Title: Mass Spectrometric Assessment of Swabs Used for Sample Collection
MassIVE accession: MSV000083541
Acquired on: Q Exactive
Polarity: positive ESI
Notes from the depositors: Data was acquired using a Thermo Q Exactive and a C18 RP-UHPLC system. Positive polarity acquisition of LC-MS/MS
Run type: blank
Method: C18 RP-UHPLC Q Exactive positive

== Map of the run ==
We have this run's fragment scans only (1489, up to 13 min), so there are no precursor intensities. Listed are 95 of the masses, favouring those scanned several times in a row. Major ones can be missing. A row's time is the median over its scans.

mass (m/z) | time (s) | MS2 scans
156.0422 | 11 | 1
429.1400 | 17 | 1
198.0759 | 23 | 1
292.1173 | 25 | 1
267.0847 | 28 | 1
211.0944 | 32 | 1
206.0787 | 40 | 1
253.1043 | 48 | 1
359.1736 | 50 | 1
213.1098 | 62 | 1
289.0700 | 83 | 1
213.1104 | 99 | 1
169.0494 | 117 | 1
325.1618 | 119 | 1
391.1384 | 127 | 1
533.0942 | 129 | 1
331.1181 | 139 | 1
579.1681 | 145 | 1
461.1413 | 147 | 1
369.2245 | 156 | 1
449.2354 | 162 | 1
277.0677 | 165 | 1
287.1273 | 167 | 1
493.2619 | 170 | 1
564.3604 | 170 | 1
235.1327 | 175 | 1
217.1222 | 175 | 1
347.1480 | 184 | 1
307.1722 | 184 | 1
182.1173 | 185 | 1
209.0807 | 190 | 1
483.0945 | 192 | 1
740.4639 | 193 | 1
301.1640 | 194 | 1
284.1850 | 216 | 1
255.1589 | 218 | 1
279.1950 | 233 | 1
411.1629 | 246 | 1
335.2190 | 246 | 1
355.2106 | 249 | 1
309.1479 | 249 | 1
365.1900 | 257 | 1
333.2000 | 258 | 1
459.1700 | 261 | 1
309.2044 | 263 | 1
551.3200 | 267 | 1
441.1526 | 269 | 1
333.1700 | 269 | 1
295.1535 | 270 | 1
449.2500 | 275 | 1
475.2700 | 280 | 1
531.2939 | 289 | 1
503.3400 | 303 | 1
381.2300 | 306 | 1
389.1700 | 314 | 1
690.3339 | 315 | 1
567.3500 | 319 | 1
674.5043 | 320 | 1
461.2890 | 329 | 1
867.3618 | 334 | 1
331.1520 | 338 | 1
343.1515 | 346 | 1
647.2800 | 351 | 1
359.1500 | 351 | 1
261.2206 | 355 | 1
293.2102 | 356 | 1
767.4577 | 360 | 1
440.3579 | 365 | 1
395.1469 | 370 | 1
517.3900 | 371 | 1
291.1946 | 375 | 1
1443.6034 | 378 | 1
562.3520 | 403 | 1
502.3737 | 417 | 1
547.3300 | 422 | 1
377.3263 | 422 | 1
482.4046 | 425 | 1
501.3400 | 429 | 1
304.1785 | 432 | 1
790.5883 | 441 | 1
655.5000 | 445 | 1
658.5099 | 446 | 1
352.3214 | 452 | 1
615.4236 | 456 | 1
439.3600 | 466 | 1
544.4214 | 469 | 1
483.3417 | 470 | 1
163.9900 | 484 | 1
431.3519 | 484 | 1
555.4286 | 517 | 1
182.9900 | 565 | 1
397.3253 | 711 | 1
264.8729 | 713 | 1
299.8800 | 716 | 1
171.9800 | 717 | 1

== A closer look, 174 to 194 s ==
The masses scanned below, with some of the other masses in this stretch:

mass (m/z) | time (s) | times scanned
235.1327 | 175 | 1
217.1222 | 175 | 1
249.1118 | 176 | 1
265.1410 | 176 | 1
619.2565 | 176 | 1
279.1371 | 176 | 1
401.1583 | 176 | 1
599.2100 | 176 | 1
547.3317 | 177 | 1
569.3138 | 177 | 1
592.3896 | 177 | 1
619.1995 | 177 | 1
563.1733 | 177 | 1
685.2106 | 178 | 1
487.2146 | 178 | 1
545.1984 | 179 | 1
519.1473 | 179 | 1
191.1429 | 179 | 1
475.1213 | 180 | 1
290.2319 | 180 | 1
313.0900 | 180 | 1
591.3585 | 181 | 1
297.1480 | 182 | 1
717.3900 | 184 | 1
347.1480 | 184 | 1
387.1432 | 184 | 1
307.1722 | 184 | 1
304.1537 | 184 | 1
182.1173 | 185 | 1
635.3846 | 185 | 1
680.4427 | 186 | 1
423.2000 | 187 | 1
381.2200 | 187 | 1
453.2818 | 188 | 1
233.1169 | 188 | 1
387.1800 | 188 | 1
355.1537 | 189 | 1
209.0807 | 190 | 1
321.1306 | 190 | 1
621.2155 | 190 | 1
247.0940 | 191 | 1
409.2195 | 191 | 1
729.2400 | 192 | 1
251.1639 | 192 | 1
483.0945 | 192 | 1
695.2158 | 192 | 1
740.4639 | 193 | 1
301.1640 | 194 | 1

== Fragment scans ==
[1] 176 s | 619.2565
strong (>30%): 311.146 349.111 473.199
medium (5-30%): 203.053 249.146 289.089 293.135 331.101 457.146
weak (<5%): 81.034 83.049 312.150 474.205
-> Ion C26H44NaO15+, likely [M+Na]+ of C26H44O15; structure open. Likely class: Fatty Acyls.
Peak assignments: m/z 203.053 C6H12NaO6+ | m/z 249.146 C13H22NaO3+ | m/z 289.089 C10H18NaO8+ | m/z 293.135 C14H22NaO5+ | m/z 311.146 C14H24NaO6+ | m/z 349.111 C12H22NaO10+ | m/z 473.199 C20H34NaO11+

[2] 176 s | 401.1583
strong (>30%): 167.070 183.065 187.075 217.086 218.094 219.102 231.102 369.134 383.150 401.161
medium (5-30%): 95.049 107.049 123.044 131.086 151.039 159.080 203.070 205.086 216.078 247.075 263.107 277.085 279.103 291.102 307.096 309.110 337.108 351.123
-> Composition C22H25O7+; not identified further.
Peak assignments: m/z 95.049 C6H7O+ | m/z 107.049 C7H7O+ | m/z 123.044 C7H7O2+ | m/z 131.086 C10H11+ | m/z 151.039 C8H7O3+ | m/z 159.080 C11H11O+ | m/z 167.070 C9H11O3+ | m/z 183.065 C9H11O4+ | m/z 187.075 C12H11O2+ | m/z 203.070 C12H11O3+ | m/z 205.086 C12H13O3+ | m/z 216.078 C13H12O3+• | m/z 217.086 C13H13O3+ | m/z 218.094 C13H14O3+• | m/z 219.102 C13H15O3+ | m/z 231.102 C14H15O3+ | m/z 263.107 C18H15O2+ | m/z 279.103 C18H15O3+ | m/z 291.102 C19H15O3+ | m/z 307.096 C19H15O4+ | m/z 337.108 C20H17O5+ | m/z 351.123 C21H19O5+ | m/z 369.134 C21H21O6+ | m/z 383.150 C22H23O6+ | m/z 401.161 C22H25O7+ (precursor)

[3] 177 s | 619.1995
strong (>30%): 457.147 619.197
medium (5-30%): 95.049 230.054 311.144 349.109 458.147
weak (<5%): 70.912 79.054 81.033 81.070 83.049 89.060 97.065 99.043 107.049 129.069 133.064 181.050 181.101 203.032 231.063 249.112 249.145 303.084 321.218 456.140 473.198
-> Ion C28H36NaO14+, likely [M+Na]+ of C28H36O14; structure open.
Peak assignments: m/z 79.054 C6H7+ | m/z 81.033 C5H5O+ | m/z 83.049 C5H7O+ | m/z 89.060 C4H9O2+ | m/z 95.049 C6H7O+ | m/z 181.050 C9H9O4+ | m/z 230.054 C11H11NaO4+• | m/z 249.112 C14H17O4+ | m/z 303.084 C14H16NaO6+ | m/z 311.144 C23H19O+ | m/z 349.109 C12H22NaO10+ | m/z 457.147 C22H26NaO9+ | m/z 619.197 C28H36NaO14+ (precursor)
Structure candidates for C28H36O14 [M+Na]+, most likely first: COc1cc(C=CCO)cc(OC)c1OC(CO)C(=O)c1cc(OC)c(OC2OC(CO)C(O)C(O)C2O)c(OC)c1 (in silico), p=0.17 | COc1cc(C(=O)C2COC(c3cc(OC)c(OC4OC(CO)C(O)C(O)C4O)c(OC)c3)C2CO)cc(OC)c1O, p=0.04 | COc1cc(C2OCC(C(=O)c3c(OC)cc(OC4OC(CO)C(O)C(O)C4O)cc3OC)C2CO)cc(OC)c1O, p=0.03 | none of these, p=0.76

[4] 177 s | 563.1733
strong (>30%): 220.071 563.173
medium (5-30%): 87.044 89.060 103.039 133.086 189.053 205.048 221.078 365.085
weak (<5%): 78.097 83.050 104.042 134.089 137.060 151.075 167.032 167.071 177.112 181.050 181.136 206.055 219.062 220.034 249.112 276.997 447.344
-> Ion C25H32NaO13+, likely [M+Na]+ of C25H32O13; structure open. Likely class: Tannins.
Peak assignments: m/z 87.044 C4H7O2+ | m/z 89.060 C4H9O2+ | m/z 103.039 C4H7O3+ | m/z 133.086 C6H13O3+ | m/z 167.032 C6H8NaO4+ | m/z 177.112 C8H17O4+ | m/z 181.050 C9H9O4+ | m/z 189.053 C9H10NaO3+ | m/z 205.048 C9H10NaO4+ | m/z 220.034 C9H9NaO5+• | m/z 220.071 C10H13NaO4+• | m/z 221.078 C10H14NaO4+ | m/z 249.112 C14H17O4+ | m/z 365.085 C15H18NaO9+ | m/z 563.173 C25H32NaO13+ (precursor)

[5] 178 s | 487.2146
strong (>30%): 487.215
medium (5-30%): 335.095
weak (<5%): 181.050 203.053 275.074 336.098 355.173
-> Ion C21H36NaO11+, likely [M+Na]+ of C21H36O11; structure open.
Peak assignments: m/z 181.050 C9H9O4+ | m/z 203.053 C6H12NaO6+ | m/z 275.074 C9H16NaO8+ | m/z 335.095 C11H20NaO10+ | m/z 355.173 C16H28NaO7+ | m/z 487.215 C21H36NaO11+ (precursor)

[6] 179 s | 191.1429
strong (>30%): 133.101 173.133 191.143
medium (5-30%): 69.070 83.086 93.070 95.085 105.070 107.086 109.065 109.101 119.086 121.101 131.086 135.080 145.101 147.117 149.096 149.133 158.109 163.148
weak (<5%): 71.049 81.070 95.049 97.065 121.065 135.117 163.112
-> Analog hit: b-Caryophyllene oxide | C=C1CCC2OC2(C)CCC2C1CC2(C)C | [M+H]+ | delta -30.0470 | -C2H6. That gives C13H18O ([M+H]+). The link is tentative.
Peak assignments: m/z 69.070 C5H9+ | m/z 81.070 C6H9+ | m/z 83.086 C6H11+ | m/z 93.070 C7H9+ | m/z 95.049 C6H7O+ | m/z 95.085 C7H11+ | m/z 97.065 C6H9O+ | m/z 105.070 C8H9+ | m/z 107.086 C8H11+ | m/z 109.065 C7H9O+ | m/z 109.101 C8H13+ | m/z 119.086 C9H11+ | m/z 121.065 C8H9O+ | m/z 121.101 C9H13+ | m/z 131.086 C10H11+ | m/z 133.101 C10H13+ | m/z 135.080 C9H11O+ | m/z 135.117 C10H15+ | m/z 145.101 C11H13+ | m/z 147.117 C11H15+ | m/z 149.096 C10H13O+ | m/z 149.133 C11H17+ | m/z 163.148 C12H19+ | m/z 173.133 C13H17+ | m/z 191.143 C13H19O+ (precursor)

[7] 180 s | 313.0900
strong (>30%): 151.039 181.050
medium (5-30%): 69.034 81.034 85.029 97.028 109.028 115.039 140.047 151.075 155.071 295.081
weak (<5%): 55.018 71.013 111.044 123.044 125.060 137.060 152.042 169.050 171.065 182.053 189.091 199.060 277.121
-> Composition C14H17O8+; not identified further.
Peak assignments: m/z 69.034 C4H5O+ | m/z 81.034 C5H5O+ | m/z 85.029 C4H5O2+ | m/z 97.028 C5H5O2+ | m/z 109.028 C6H5O2+ | m/z 115.039 C5H7O3+ | m/z 125.060 C7H9O2+ | m/z 151.039 C8H7O3+ | m/z 151.075 C9H11O2+ | m/z 155.071 C8H11O3+ | m/z 169.050 C8H9O4+ | m/z 181.050 C9H9O4+ | m/z 295.081 C14H15O7+

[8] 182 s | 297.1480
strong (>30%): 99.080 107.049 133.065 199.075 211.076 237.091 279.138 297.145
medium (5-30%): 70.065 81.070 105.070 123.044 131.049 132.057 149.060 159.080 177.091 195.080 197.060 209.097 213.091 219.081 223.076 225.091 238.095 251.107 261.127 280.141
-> Precursor ion composition C19H21O3+; no structure assigned.
Peak assignments: m/z 81.070 C6H9+ | m/z 99.080 C6H11O+ | m/z 105.070 C8H9+ | m/z 107.049 C7H7O+ | m/z 123.044 C7H7O2+ | m/z 131.049 C9H7O+ | m/z 133.065 C9H9O+ | m/z 149.060 C9H9O2+ | m/z 159.080 C11H11O+ | m/z 177.091 C11H13O2+ | m/z 195.080 C14H11O+ | m/z 197.060 C13H9O2+ | m/z 199.075 C13H11O2+ | m/z 209.097 C15H13O+ | m/z 211.076 C14H11O2+ | m/z 213.091 C14H13O2+ | m/z 219.081 C16H11O+ | m/z 223.076 C15H11O2+ | m/z 225.091 C15H13O2+ | m/z 237.091 C16H13O2+ | m/z 251.107 C17H15O2+ | m/z 261.127 C19H17O+ | m/z 279.138 C19H19O2+ | m/z 297.145 C19H21O3+ (precursor)

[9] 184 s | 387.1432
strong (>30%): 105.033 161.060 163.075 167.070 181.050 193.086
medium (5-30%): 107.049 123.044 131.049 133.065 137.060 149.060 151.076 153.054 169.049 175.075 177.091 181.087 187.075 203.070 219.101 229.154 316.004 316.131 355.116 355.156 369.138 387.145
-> Ion formula probably C21H23O7+.
Peak assignments: m/z 105.033 C7H5O+ | m/z 107.049 C7H7O+ | m/z 123.044 C7H7O2+ | m/z 131.049 C9H7O+ | m/z 133.065 C9H9O+ | m/z 137.060 C8H9O2+ | m/z 149.060 C9H9O2+ | m/z 151.076 C9H11O2+ | m/z 153.054 C8H9O3+ | m/z 161.060 C10H9O2+ | m/z 163.075 C10H11O2+ | m/z 167.070 C9H11O3+ | m/z 169.049 C8H9O4+ | m/z 175.075 C11H11O2+ | m/z 177.091 C11H13O2+ | m/z 181.050 C9H9O4+ | m/z 181.087 C10H13O3+ | m/z 187.075 C12H11O2+ | m/z 193.086 C11H13O3+ | m/z 203.070 C12H11O3+ | m/z 219.101 C13H15O3+ | m/z 387.145 C21H23O7+ (precursor)

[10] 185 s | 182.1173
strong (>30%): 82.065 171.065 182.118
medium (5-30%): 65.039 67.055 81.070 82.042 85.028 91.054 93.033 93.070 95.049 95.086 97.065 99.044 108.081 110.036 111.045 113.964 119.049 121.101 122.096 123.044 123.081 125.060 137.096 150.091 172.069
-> Composition C10H16NO2+; not identified further.
Peak assignments: m/z 65.039 C5H5+ | m/z 67.055 C5H7+ | m/z 81.070 C6H9+ | m/z 82.065 C5H8N+ | m/z 85.028 C4H5O2+ | m/z 91.054 C7H7+ | m/z 93.033 C6H5O+ | m/z 93.070 C7H9+ | m/z 95.049 C6H7O+ | m/z 95.086 C7H11+ | m/z 97.065 C6H9O+ | m/z 99.044 C5H7O2+ | m/z 108.081 C7H10N+ | m/z 110.036 C6H6O2+• | m/z 111.045 C6H7O2+ | m/z 119.049 C8H7O+ | m/z 121.101 C9H13+ | m/z 122.096 C8H12N+ | m/z 123.044 C7H7O2+ | m/z 123.081 C8H11O+ | m/z 125.060 C7H9O2+ | m/z 137.096 C9H13O+ | m/z 150.091 C9H12NO+ | m/z 182.118 C10H16NO2+ (precursor)

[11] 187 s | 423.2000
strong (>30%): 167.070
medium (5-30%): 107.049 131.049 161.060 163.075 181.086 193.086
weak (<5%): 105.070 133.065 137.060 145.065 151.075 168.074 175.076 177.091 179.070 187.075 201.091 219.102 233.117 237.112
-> [M+H]+ of C22H30O8; best candidate, uncertain: 5,5'-Dimethoxysecoisolariciresinol, COc1cc(CC(CO)C(CO)Cc2cc(OC)c(O)c(OC)c2)cc(OC)c1O. Likely class: Dibenzylbutane lignans.
Peak assignments: m/z 107.049 C7H7O+ | m/z 131.049 C9H7O+ | m/z 133.065 C9H9O+ | m/z 161.060 C10H9O2+ | m/z 163.075 C10H11O2+ | m/z 167.070 C9H11O3+ | m/z 181.086 C10H13O3+ | m/z 193.086 C11H13O3+
Structure candidates for C22H30O8 [M+H]+, most likely first: 5,5'-Dimethoxysecoisolariciresinol, COc1cc(CC(CO)C(CO)Cc2cc(OC)c(O)c(OC)c2)cc(OC)c1O, p=0.56 | COc1cc(CC(O)C(O)CC(O)CCc2cc(OC)c(O)c(OC)c2)ccc1O, p=0.04 | none of these, p=0.40

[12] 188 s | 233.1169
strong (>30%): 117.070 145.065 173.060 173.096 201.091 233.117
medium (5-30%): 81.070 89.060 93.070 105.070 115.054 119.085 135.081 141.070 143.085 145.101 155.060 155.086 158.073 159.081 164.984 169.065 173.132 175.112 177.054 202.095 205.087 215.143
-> Composition C14H17O3+; not identified further.
Peak assignments: m/z 81.070 C6H9+ | m/z 93.070 C7H9+ | m/z 105.070 C8H9+ | m/z 115.054 C9H7+ | m/z 117.070 C9H9+ | m/z 119.085 C9H11+ | m/z 135.081 C9H11O+ | m/z 141.070 C11H9+ | m/z 143.085 C11H11+ | m/z 145.065 C10H9O+ | m/z 145.101 C11H13+ | m/z 155.086 C12H11+ | m/z 158.073 C11H10O+• | m/z 159.081 C11H11O+ | m/z 169.065 C12H9O+ | m/z 173.060 C11H9O2+ | m/z 173.096 C12H13O+ | m/z 175.112 C12H15O+ | m/z 177.054 C10H9O3+ | m/z 201.091 C13H13O2+ | m/z 205.087 C12H13O3+ | m/z 233.117 C14H17O3+ (precursor)

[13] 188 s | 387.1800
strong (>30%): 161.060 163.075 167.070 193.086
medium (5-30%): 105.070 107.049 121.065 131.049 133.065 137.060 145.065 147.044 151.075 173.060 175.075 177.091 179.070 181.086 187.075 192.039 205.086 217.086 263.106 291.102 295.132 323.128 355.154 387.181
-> Appears at about the same time as scan 11, and together they fit one molecule, C22H30O8, as [M+H]+ there and [M+H-2H2O]+ here. So this ion is probably C22H27O6+.
Peak assignments: m/z 105.070 C8H9+ | m/z 107.049 C7H7O+ | m/z 121.065 C8H9O+ | m/z 131.049 C9H7O+ | m/z 133.065 C9H9O+ | m/z 137.060 C8H9O2+ | m/z 145.065 C10H9O+ | m/z 147.044 C9H7O2+ | m/z 151.075 C9H11O2+ | m/z 161.060 C10H9O2+ | m/z 163.075 C10H11O2+ | m/z 167.070 C9H11O3+ | m/z 173.060 C11H9O2+ | m/z 175.075 C11H11O2+ | m/z 177.091 C11H13O2+ | m/z 179.070 C10H11O3+ | m/z 181.086 C10H13O3+ | m/z 187.075 C12H11O2+ | m/z 193.086 C11H13O3+ | m/z 205.086 C12H13O3+ | m/z 217.086 C13H13O3+ | m/z 291.102 C19H15O3+ | m/z 295.132 C19H19O3+ | m/z 323.128 C20H19O4+ | m/z 355.154 C21H23O5+ | m/z 387.181 C22H27O6+ (precursor)
Structure candidates for C22H28O7 [M+H-H2O]+, most likely first: COCC=Cc1ccc(OC(CO)Cc2cc(OC)c(O)c(OC)c2)c(OC)c1 (in silico), p=0.12 | COCC=Cc1ccc(OC(COC)C(O)c2ccc(O)c(OC)c2)c(OC)c1, p=0.08 | none of these, p=0.80

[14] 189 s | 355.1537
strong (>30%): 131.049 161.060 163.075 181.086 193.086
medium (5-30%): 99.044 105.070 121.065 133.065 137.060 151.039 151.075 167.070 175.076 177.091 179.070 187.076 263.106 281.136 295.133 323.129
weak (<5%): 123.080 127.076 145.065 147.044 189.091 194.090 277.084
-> Composition C21H23O5+; not identified further.
Peak assignments: m/z 99.044 C5H7O2+ | m/z 105.070 C8H9+ | m/z 121.065 C8H9O+ | m/z 123.080 C8H11O+ | m/z 127.076 C7H11O2+ | m/z 131.049 C9H7O+ | m/z 133.065 C9H9O+ | m/z 137.060 C8H9O2+ | m/z 145.065 C10H9O+ | m/z 147.044 C9H7O2+ | m/z 151.039 C8H7O3+ | m/z 151.075 C9H11O2+ | m/z 161.060 C10H9O2+ | m/z 163.075 C10H11O2+ | m/z 167.070 C9H11O3+ | m/z 175.076 C11H11O2+ | m/z 177.091 C11H13O2+ | m/z 179.070 C10H11O3+ | m/z 181.086 C10H13O3+ | m/z 187.076 C12H11O2+ | m/z 189.091 C12H13O2+ | m/z 193.086 C11H13O3+ | m/z 263.106 C18H15O2+ | m/z 295.133 C19H19O3+ | m/z 323.129 C20H19O4+

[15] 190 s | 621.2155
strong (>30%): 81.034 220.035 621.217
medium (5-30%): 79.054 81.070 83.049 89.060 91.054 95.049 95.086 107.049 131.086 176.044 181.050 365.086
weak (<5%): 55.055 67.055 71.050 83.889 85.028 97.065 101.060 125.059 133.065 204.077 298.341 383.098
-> Ion C28H38NaO14+, likely [M+Na]+ of C28H38O14; structure open. Likely class: Tannins.
Peak assignments: m/z 55.055 C4H7+ | m/z 67.055 C5H7+ | m/z 71.050 C4H7O+ | m/z 79.054 C6H7+ | m/z 81.034 C5H5O+ | m/z 81.070 C6H9+ | m/z 83.049 C5H7O+ | m/z 85.028 C4H5O2+ | m/z 89.060 C4H9O2+ | m/z 91.054 C7H7+ | m/z 95.049 C6H7O+ | m/z 95.086 C7H11+ | m/z 97.065 C6H9O+ | m/z 101.060 C5H9O2+ | m/z 107.049 C7H7O+ | m/z 125.059 C7H9O2+ | m/z 131.086 C10H11+ | m/z 133.065 C9H9O+ | m/z 176.044 C8H9NaO3+• | m/z 181.050 C9H9O4+ | m/z 220.035 C9H9NaO5+• | m/z 383.098 C17H19O10+ | m/z 621.217 C28H38NaO14+ (precursor)
Structure candidates for C28H38O14 [M+Na]+, most likely first: COc1cc(C(=O)OCC2OC(OC(C=CC3(O)C4(C)COC3(C)CC(=O)C4)CO)C(O)C(O)C2O)cc(OC)c1O (in silico), p=0.06 | COc1cc(CCCO)ccc1OC(CO)COC1OC(COC(=O)c2cc(OC)c(O)c(OC)c2)C(O)C(O)C1O (in silico), p=0.06 | none of these, p=0.88

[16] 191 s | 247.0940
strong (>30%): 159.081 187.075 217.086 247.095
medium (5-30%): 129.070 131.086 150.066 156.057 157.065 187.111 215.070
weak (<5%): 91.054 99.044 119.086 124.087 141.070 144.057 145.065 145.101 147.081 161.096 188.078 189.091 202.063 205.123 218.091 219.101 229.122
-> Fragments with one fitting formula: 145.101 C11H13+, 131.086 C10H11+, 124.087 C6H10N3+, 119.086 C9H11+.

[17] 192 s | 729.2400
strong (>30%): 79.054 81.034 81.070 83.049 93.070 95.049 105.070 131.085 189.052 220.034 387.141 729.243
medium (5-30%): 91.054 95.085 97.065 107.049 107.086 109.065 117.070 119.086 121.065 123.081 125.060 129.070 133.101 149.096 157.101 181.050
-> Fragments with one fitting formula: 157.101 C12H13+, 149.096 C10H13O+, 133.101 C10H13+, 131.085 C10H11+, 129.070 C10H9+, 121.065 C8H9O+, 119.086 C9H11+, 117.070 C9H9+, 109.065 C7H9O+, 107.086 C8H11+, 107.049 C7H7O+, 105.070 C8H9+, 97.065 C6H9O+, 95.085 C7H11+, 95.049 C6H7O+, 93.070 C7H9+, 91.054 C7H7+, 83.049 C5H7O+, 81.070 C6H9+, 81.034 C5H5O+, 79.054 C6H7+. Possible markers: 91.054 (benzyl or tropylium).

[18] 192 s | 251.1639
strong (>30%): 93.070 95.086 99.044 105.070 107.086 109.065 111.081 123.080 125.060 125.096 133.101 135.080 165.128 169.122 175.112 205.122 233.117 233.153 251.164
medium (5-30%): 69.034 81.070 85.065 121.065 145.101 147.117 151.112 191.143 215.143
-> Composition C15H23O3+; not identified further.
Peak assignments: m/z 69.034 C4H5O+ | m/z 81.070 C6H9+ | m/z 85.065 C5H9O+ | m/z 93.070 C7H9+ | m/z 95.086 C7H11+ | m/z 99.044 C5H7O2+ | m/z 105.070 C8H9+ | m/z 107.086 C8H11+ | m/z 109.065 C7H9O+ | m/z 111.081 C7H11O+ | m/z 121.065 C8H9O+ | m/z 123.080 C8H11O+ | m/z 125.060 C7H9O2+ | m/z 125.096 C8H13O+ | m/z 133.101 C10H13+ | m/z 135.080 C9H11O+ | m/z 145.101 C11H13+ | m/z 147.117 C11H15+ | m/z 151.112 C10H15O+ | m/z 165.128 C11H17O+ | m/z 169.122 C10H17O2+ | m/z 175.112 C12H15O+ | m/z 191.143 C13H19O+ | m/z 205.122 C13H17O2+ | m/z 215.143 C15H19O+ | m/z 233.153 C15H21O2+ | m/z 251.164 C15H23O3+ (precursor)

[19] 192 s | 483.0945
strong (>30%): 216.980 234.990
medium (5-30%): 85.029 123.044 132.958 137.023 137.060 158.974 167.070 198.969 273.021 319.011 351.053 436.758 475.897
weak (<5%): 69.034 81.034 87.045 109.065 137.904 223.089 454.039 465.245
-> Mass differences fit C5H8O4 to 351.053. Fragments with one fitting formula: 85.029 C4H5O2+.

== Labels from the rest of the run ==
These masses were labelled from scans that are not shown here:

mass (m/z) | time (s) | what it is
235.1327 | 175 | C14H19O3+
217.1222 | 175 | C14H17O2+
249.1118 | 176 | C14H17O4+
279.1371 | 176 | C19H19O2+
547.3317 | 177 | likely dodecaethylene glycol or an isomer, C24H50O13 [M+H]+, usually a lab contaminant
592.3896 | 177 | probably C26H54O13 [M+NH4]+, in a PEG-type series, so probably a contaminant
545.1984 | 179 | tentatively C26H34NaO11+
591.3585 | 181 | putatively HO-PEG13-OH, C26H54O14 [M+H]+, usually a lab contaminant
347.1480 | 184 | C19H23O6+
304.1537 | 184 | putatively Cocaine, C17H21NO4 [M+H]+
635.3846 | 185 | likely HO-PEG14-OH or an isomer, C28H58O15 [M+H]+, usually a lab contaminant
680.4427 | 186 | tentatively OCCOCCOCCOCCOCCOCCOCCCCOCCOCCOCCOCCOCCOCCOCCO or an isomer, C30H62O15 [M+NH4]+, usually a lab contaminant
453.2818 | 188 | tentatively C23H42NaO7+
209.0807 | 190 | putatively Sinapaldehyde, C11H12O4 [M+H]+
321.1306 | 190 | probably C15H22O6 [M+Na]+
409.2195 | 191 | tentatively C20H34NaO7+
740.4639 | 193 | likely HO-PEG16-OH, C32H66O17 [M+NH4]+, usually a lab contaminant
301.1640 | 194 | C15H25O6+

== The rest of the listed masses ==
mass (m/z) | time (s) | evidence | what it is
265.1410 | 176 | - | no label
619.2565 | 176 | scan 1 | probably C26H44O15 [M+Na]+
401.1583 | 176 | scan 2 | C22H25O7+
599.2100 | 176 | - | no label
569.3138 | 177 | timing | probably [M+Na]+ of the molecule that gives 547.3317 (likely dodecaethylene glycol or an isomer), usually a lab contaminant
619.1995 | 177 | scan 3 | probably C28H36O14 [M+Na]+
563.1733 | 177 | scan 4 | probably C25H32O13 [M+Na]+
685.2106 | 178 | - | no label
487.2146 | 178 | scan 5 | probably C21H36O11 [M+Na]+
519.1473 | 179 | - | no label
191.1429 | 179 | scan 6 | probably C13H18O [M+H]+
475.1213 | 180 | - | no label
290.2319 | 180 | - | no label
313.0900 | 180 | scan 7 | C14H17O8+
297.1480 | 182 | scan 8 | C19H21O3+
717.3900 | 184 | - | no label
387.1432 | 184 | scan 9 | tentatively C21H23O7+
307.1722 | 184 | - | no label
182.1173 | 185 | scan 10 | C10H16NO2+
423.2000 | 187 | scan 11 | tentatively 5,5'-Dimethoxysecoisolariciresinol, C22H30O8 [M+H]+
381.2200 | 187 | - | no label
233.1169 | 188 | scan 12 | C14H17O3+
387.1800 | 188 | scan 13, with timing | probably [M+H-2H2O]+ of the molecule that gives 423.2000 (tentatively 5,5'-Dimethoxysecoisolariciresinol)
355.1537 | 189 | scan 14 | C21H23O5+
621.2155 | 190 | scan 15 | probably C28H38O14 [M+Na]+
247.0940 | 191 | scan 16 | no label
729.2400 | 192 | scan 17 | no label
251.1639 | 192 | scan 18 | C15H23O3+
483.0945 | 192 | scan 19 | no label
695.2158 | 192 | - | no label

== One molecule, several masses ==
- At 177 s, 2 masses probably come from one molecule, likely dodecaethylene glycol or an isomer (C24H50O13), usually a lab contaminant: 547.3317 [M+H]+ and 569.3138 [M+Na]+.
- At 187 s, 2 masses probably come from one molecule, tentatively 5,5'-Dimethoxysecoisolariciresinol (C22H30O8): 423.2000 [M+H]+ and 387.1800 [M+H-2H2O]+.